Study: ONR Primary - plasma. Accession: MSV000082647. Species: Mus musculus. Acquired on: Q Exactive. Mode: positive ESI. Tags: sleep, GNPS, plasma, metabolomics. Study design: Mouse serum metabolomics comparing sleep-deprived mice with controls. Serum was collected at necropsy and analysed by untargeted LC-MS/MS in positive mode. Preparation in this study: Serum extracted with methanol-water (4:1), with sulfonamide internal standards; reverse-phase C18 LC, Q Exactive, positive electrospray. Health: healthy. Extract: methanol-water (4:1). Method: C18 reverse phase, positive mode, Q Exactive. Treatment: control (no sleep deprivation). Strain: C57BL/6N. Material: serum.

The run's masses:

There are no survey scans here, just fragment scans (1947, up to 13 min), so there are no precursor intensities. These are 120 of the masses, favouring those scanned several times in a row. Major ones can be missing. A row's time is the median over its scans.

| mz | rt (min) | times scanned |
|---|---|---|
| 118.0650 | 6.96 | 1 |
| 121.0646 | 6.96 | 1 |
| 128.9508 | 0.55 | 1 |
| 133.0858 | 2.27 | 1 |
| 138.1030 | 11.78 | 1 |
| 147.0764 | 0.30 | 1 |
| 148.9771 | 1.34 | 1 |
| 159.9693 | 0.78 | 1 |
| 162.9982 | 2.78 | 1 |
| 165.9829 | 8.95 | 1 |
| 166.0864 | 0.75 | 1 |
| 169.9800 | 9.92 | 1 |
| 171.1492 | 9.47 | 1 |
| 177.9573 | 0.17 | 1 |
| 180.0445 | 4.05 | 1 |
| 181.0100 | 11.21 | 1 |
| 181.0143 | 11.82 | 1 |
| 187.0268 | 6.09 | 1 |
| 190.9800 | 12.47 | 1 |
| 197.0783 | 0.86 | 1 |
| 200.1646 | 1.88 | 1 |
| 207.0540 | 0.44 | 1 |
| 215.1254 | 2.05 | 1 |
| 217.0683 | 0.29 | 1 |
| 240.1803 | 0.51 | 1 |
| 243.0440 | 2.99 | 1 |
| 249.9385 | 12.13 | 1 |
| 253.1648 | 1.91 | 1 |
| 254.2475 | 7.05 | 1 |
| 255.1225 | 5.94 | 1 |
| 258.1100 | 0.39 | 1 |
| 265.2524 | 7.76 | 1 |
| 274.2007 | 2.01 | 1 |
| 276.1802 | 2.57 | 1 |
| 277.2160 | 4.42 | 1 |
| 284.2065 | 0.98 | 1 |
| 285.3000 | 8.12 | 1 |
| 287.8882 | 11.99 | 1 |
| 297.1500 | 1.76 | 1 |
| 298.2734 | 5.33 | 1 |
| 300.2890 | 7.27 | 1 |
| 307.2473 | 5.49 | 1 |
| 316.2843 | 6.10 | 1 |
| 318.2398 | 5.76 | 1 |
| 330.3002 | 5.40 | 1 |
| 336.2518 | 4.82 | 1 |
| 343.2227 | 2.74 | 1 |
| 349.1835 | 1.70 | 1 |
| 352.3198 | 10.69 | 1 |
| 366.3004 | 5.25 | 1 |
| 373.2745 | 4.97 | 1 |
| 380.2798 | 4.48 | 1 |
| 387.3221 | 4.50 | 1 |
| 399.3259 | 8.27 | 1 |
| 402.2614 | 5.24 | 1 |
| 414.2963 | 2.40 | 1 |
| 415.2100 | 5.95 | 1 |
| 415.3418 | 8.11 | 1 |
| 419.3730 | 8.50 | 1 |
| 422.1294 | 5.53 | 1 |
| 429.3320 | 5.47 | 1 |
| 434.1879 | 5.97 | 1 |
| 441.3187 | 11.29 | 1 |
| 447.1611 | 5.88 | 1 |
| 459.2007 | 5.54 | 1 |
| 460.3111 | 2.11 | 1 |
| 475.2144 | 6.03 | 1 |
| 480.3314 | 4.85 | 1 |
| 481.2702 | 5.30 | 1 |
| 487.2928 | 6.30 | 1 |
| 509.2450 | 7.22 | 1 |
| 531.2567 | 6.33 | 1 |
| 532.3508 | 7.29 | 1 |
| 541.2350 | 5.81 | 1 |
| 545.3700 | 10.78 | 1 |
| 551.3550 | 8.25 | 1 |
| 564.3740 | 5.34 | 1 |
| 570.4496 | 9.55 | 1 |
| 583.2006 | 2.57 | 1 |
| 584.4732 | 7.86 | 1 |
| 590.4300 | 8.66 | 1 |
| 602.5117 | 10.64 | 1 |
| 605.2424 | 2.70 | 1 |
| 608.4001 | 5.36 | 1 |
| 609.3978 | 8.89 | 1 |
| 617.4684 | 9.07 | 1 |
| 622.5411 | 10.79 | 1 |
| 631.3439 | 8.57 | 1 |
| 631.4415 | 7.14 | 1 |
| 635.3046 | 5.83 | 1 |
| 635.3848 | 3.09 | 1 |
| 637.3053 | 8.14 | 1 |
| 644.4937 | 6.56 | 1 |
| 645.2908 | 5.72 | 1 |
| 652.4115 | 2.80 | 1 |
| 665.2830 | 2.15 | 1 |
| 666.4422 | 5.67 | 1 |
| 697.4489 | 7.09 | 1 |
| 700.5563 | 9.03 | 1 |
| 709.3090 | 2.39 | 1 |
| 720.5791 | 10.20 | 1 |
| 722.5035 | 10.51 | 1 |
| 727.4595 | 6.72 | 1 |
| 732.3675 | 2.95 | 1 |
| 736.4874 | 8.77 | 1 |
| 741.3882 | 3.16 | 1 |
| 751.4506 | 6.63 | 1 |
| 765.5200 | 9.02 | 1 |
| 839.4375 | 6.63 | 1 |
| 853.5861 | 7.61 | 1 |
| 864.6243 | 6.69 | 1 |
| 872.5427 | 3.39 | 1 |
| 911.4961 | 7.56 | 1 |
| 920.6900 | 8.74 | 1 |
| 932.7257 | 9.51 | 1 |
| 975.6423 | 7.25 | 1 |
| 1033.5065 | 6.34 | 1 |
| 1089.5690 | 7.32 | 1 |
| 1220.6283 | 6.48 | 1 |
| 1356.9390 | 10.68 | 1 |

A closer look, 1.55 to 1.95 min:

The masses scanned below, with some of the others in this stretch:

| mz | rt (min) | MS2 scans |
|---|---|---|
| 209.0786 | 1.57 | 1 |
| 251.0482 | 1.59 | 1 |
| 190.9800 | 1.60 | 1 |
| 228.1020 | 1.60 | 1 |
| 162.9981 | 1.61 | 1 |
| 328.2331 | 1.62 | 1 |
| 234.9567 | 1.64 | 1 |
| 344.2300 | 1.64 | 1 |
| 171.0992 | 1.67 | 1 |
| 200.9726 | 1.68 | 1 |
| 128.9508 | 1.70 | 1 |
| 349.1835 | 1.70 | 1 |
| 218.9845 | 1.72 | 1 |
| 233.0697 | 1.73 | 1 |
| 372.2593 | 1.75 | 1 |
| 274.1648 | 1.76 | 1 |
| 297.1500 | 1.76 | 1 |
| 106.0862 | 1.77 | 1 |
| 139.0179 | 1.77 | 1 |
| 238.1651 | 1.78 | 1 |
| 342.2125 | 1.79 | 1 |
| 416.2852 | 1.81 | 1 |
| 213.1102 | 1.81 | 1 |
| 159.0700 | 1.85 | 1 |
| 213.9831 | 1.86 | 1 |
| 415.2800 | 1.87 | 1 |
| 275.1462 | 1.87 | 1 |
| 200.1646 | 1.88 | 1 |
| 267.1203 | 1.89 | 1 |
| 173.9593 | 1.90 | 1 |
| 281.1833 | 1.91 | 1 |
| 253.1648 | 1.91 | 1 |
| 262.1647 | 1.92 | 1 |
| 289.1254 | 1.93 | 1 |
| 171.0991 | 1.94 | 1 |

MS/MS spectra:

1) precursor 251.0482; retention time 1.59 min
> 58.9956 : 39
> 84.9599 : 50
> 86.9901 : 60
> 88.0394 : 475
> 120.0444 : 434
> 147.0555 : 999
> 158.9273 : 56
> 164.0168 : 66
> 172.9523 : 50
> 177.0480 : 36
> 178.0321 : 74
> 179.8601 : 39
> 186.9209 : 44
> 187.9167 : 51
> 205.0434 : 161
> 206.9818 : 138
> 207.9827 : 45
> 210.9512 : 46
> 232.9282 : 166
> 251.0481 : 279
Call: Peaks explained: 205.0434 C10H9N2OS+, 178.0321 C9H8NOS+, 164.0168 C8H6NOS+, 147.0555 C8H7N2O+, 120.0444 C7H6NO+, 88.0394 C3H6NO2+. Likely formula C11H10N2O3S ([M+H]+, ion C11H11N2O3S+). Confidence 0.93.
Chance of each structure for C11H10N2O3S [M+H]+: O=C(O)C1CSC2(N1)C(=O)Nc1ccccc12, p=0.11 | O=C(O)C1CSC2Nc3ccccc3C(=O)N21 (in silico), p=0.07 | O=C(O)C1CSC(c2nc3ccccc3o2)N1 (in silico), p=0.06 | none of these, p=0.76

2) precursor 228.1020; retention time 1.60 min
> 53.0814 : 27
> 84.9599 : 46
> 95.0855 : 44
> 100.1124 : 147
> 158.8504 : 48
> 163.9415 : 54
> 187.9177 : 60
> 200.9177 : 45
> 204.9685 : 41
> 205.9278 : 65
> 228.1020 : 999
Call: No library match. Formula: undetermined. Small ions: 100.1124 C6H14N+, 95.0855 C7H11+.

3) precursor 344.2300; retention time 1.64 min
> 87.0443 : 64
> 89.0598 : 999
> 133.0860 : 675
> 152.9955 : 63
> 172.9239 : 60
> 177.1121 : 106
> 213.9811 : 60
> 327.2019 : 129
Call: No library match. Formula: undetermined. Small ions: 89.0598 C4H9O2+, 87.0443 C4H7O2+. Often a marker: 89.0598 (polyethylene glycol unit); isomers are possible.

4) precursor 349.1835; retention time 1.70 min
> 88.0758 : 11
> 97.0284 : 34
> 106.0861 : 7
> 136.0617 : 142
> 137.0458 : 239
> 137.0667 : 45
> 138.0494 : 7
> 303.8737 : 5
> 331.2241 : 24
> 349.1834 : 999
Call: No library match. Formula: undetermined. Small ions: 137.0458 C5H5N4O+, 136.0617 C5H6N5+, 97.0284 C5H5O2+. Often a marker: 136.0617 (protonated adenine); isomers are possible.

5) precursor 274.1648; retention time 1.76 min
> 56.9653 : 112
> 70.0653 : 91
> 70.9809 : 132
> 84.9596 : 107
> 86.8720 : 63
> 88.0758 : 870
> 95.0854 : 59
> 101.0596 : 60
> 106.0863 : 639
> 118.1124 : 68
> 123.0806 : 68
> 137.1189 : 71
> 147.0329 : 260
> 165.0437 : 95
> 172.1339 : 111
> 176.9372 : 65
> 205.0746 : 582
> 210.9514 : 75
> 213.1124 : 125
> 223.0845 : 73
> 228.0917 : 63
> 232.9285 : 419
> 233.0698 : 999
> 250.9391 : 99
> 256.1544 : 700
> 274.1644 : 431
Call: Fragment formulas: 256.1544 C13H22NO4+, 213.1124 C11H17O4+, 172.1339 C9H18NO2+, 106.0863 C4H12NO2+, 88.0758 C4H10NO+, 70.0653 C4H8N+. Ion formula probably C13H24NO5+.

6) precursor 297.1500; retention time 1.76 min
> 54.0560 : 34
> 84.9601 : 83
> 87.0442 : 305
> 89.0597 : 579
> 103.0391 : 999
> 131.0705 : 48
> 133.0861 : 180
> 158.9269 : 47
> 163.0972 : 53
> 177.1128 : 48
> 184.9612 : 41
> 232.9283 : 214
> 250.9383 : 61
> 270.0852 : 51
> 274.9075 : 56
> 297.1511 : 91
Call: Likely magnesium adduct ion: MgC10H24N3O4Na+. Confidence 0.57.

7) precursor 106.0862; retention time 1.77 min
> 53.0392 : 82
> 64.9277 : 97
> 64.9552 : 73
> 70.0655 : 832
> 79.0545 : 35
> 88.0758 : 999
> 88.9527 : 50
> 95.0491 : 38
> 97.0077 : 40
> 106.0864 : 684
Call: [M+H]+ of C4H11NO2; probably Diethanolamine, OCCNCCO or a near isomer. Confidence 0.85. Class: Organonitrogen compounds.
Chance of each structure for C4H11NO2 [M+H]+: Diethanolamine, OCCNCCO, p=0.45 | none of these, p=0.55

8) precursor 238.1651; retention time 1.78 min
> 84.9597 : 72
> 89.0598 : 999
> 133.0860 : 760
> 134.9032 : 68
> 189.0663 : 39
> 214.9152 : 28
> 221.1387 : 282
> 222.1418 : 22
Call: [M+NH4]+ of C10H20O5; best candidate, uncertain: 15-Crown-5, C1COCCOCCOCCOCCO1. Confidence 0.57.
Chance of each structure: 15-Crown-5, C1COCCOCCOCCOCCO1 as [M+NH4]+, p=0.57 | 2-[2-[2-[2-(2-aminoethoxy)ethoxy]ethoxy]ethoxy]ethanol, NCCOCCOCCOCCOCCO as [M+H]+, p=0.05 | none of these, p=0.38

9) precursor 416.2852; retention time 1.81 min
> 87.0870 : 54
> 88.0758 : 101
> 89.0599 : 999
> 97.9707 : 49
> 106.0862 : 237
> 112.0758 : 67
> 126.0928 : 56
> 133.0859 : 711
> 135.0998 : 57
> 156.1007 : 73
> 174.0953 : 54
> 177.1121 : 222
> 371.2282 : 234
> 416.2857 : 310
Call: Ion formula probably C18H42NO9+. Confidence 0.84. Class: Organooxygen compounds.

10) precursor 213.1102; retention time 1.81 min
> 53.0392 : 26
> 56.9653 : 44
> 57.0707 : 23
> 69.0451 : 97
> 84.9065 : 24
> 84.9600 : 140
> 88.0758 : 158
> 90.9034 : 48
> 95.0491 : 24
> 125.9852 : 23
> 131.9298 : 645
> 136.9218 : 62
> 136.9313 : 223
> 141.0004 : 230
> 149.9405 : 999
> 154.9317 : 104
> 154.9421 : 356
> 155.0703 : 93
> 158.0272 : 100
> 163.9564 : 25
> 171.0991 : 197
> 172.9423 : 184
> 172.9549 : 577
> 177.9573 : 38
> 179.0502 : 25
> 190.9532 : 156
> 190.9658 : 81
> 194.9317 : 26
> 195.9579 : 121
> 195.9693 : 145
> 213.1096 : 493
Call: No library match. Formula: undetermined. Mass differences fit C2H2O to 171.0991. Small ions: 155.0703 C8H11O3+, 88.0758 C4H10NO+, 69.0451 C3H5N2+.

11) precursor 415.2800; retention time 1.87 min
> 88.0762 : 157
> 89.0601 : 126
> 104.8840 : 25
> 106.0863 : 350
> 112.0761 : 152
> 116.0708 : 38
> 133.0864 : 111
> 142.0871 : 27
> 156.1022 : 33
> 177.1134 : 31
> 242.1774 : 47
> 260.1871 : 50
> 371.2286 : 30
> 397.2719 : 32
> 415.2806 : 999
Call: Ion formula probably C21H39N2O6+. Confidence 0.67.

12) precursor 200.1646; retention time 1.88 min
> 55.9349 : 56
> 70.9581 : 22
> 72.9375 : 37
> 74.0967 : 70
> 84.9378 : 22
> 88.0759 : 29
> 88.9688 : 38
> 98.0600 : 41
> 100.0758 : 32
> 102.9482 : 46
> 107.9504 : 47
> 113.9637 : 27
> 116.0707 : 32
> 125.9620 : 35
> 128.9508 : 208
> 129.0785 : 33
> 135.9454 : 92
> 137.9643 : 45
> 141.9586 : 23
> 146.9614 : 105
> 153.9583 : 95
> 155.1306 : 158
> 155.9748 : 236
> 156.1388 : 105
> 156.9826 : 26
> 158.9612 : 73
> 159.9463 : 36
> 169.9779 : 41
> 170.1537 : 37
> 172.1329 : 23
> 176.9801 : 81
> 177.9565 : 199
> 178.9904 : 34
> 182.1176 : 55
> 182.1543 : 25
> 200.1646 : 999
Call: Ion formula probably C11H22NO2+. The call may need more than this one scan.

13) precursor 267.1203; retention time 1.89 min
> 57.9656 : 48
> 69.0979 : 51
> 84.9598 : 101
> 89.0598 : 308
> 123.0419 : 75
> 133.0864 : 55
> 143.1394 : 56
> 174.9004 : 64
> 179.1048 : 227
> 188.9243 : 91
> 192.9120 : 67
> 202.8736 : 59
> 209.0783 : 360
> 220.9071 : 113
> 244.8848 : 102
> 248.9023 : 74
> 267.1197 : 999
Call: Ion formula probably C12H20NaO5+. Confidence 0.70.

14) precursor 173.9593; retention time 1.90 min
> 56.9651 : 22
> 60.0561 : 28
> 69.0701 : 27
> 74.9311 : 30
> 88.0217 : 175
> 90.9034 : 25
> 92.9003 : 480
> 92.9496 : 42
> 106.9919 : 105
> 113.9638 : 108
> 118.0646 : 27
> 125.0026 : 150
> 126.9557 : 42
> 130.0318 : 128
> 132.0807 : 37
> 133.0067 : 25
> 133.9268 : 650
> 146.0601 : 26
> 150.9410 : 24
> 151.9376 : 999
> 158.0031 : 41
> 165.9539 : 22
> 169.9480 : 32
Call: Reads as inorganic or metal-containing ion. Confidence 0.80.

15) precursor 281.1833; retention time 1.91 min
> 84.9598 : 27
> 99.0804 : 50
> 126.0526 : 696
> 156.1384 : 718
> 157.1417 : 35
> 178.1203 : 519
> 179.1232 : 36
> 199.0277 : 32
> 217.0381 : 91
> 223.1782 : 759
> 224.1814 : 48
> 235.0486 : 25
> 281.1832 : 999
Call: Likely formula C13H26N2O3 ([M+Na]+, ion C13H26N2NaO3+). Confidence 0.79. Class: Carboxylic acids and derivatives.
Chance of each structure for C13H26N2O3 [M+Na]+: 2-[3-(hexanoylamino)propyl-dimethylazaniumyl]acetate, CCCCCC(=O)NCCC[N+](C)(C)CC(=O)[O-], p=0.45 | none of these, p=0.55

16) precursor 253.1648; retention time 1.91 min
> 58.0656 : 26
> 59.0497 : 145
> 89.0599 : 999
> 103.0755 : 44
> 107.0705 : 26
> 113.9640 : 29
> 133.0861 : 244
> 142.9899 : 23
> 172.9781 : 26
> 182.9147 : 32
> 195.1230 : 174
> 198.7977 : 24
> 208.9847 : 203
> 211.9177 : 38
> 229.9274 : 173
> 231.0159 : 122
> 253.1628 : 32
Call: Likely formula C11H24O6 ([M+H]+, ion C11H25O6+). Confidence 0.95. Class: Organooxygen compounds.
Chance of each structure for C11H24O6 [M+H]+: CC(CO)OCCOCCOCCOCCO (in silico), p=0.11 | none of these, p=0.89

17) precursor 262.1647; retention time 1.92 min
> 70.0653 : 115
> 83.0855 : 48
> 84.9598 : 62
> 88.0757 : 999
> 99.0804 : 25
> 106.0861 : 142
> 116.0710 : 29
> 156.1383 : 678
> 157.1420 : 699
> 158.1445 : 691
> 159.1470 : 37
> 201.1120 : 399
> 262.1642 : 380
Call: Ion formula probably C12H24NO5+. This ion alone may not settle the call. Confidence 0.69.

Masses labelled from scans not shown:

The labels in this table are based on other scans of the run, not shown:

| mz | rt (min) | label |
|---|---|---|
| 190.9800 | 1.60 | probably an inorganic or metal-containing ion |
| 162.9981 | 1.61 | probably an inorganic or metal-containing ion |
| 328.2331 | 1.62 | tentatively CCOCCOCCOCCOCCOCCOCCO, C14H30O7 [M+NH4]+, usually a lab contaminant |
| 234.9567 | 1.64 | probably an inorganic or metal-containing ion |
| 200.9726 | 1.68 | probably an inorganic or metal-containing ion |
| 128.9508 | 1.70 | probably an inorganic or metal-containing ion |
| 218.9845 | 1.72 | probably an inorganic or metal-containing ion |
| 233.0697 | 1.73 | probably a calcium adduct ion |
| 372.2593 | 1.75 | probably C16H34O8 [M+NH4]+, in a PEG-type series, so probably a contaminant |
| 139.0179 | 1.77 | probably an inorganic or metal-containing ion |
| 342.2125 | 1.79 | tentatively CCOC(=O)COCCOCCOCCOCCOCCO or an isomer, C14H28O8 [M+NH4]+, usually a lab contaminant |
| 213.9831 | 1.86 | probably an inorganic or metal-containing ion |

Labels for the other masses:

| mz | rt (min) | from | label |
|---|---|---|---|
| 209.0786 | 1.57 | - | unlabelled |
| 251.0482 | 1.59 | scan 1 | probably C11H10N2O3S [M+H]+ |
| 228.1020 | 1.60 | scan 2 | unlabelled |
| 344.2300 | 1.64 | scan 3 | unlabelled |
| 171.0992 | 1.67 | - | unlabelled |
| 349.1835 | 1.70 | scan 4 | unlabelled |
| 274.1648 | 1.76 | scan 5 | tentatively C13H24NO5+ |
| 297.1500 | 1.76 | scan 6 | probably a magnesium adduct ion |
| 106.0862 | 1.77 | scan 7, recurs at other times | likely Diethanolamine or an isomer, C4H11NO2 [M+H]+, usually a lab contaminant (perhaps background, or a peak's tail) |
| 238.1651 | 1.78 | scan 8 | tentatively 15-Crown-5, C10H20O5 [M+NH4]+, usually a lab contaminant |
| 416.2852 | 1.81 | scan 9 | tentatively C18H42NO9+, in a PEG-type series, so probably a contaminant |
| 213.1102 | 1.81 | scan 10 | unlabelled |
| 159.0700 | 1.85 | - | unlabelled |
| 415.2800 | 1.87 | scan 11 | tentatively C21H39N2O6+ |
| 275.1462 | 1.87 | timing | probably [M+Na]+ of the molecule that gives 253.1648 (C11H24O6) |
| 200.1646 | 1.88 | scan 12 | tentatively C11H22NO2+ |
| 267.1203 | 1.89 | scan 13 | tentatively C12H20NaO5+ |
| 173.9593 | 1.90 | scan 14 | probably an inorganic or metal-containing ion |
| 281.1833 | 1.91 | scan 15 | probably C13H26N2O3 [M+Na]+ |
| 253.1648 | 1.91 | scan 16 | probably C11H24O6 [M+H]+ |
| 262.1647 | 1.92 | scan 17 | tentatively C12H24NO5+ |
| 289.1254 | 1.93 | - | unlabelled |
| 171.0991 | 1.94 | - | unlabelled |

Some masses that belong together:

- At 1.91 min, 2 masses probably come from one molecule, C11H24O6: 253.1648 [M+H]+ and 275.1462 [M+Na]+.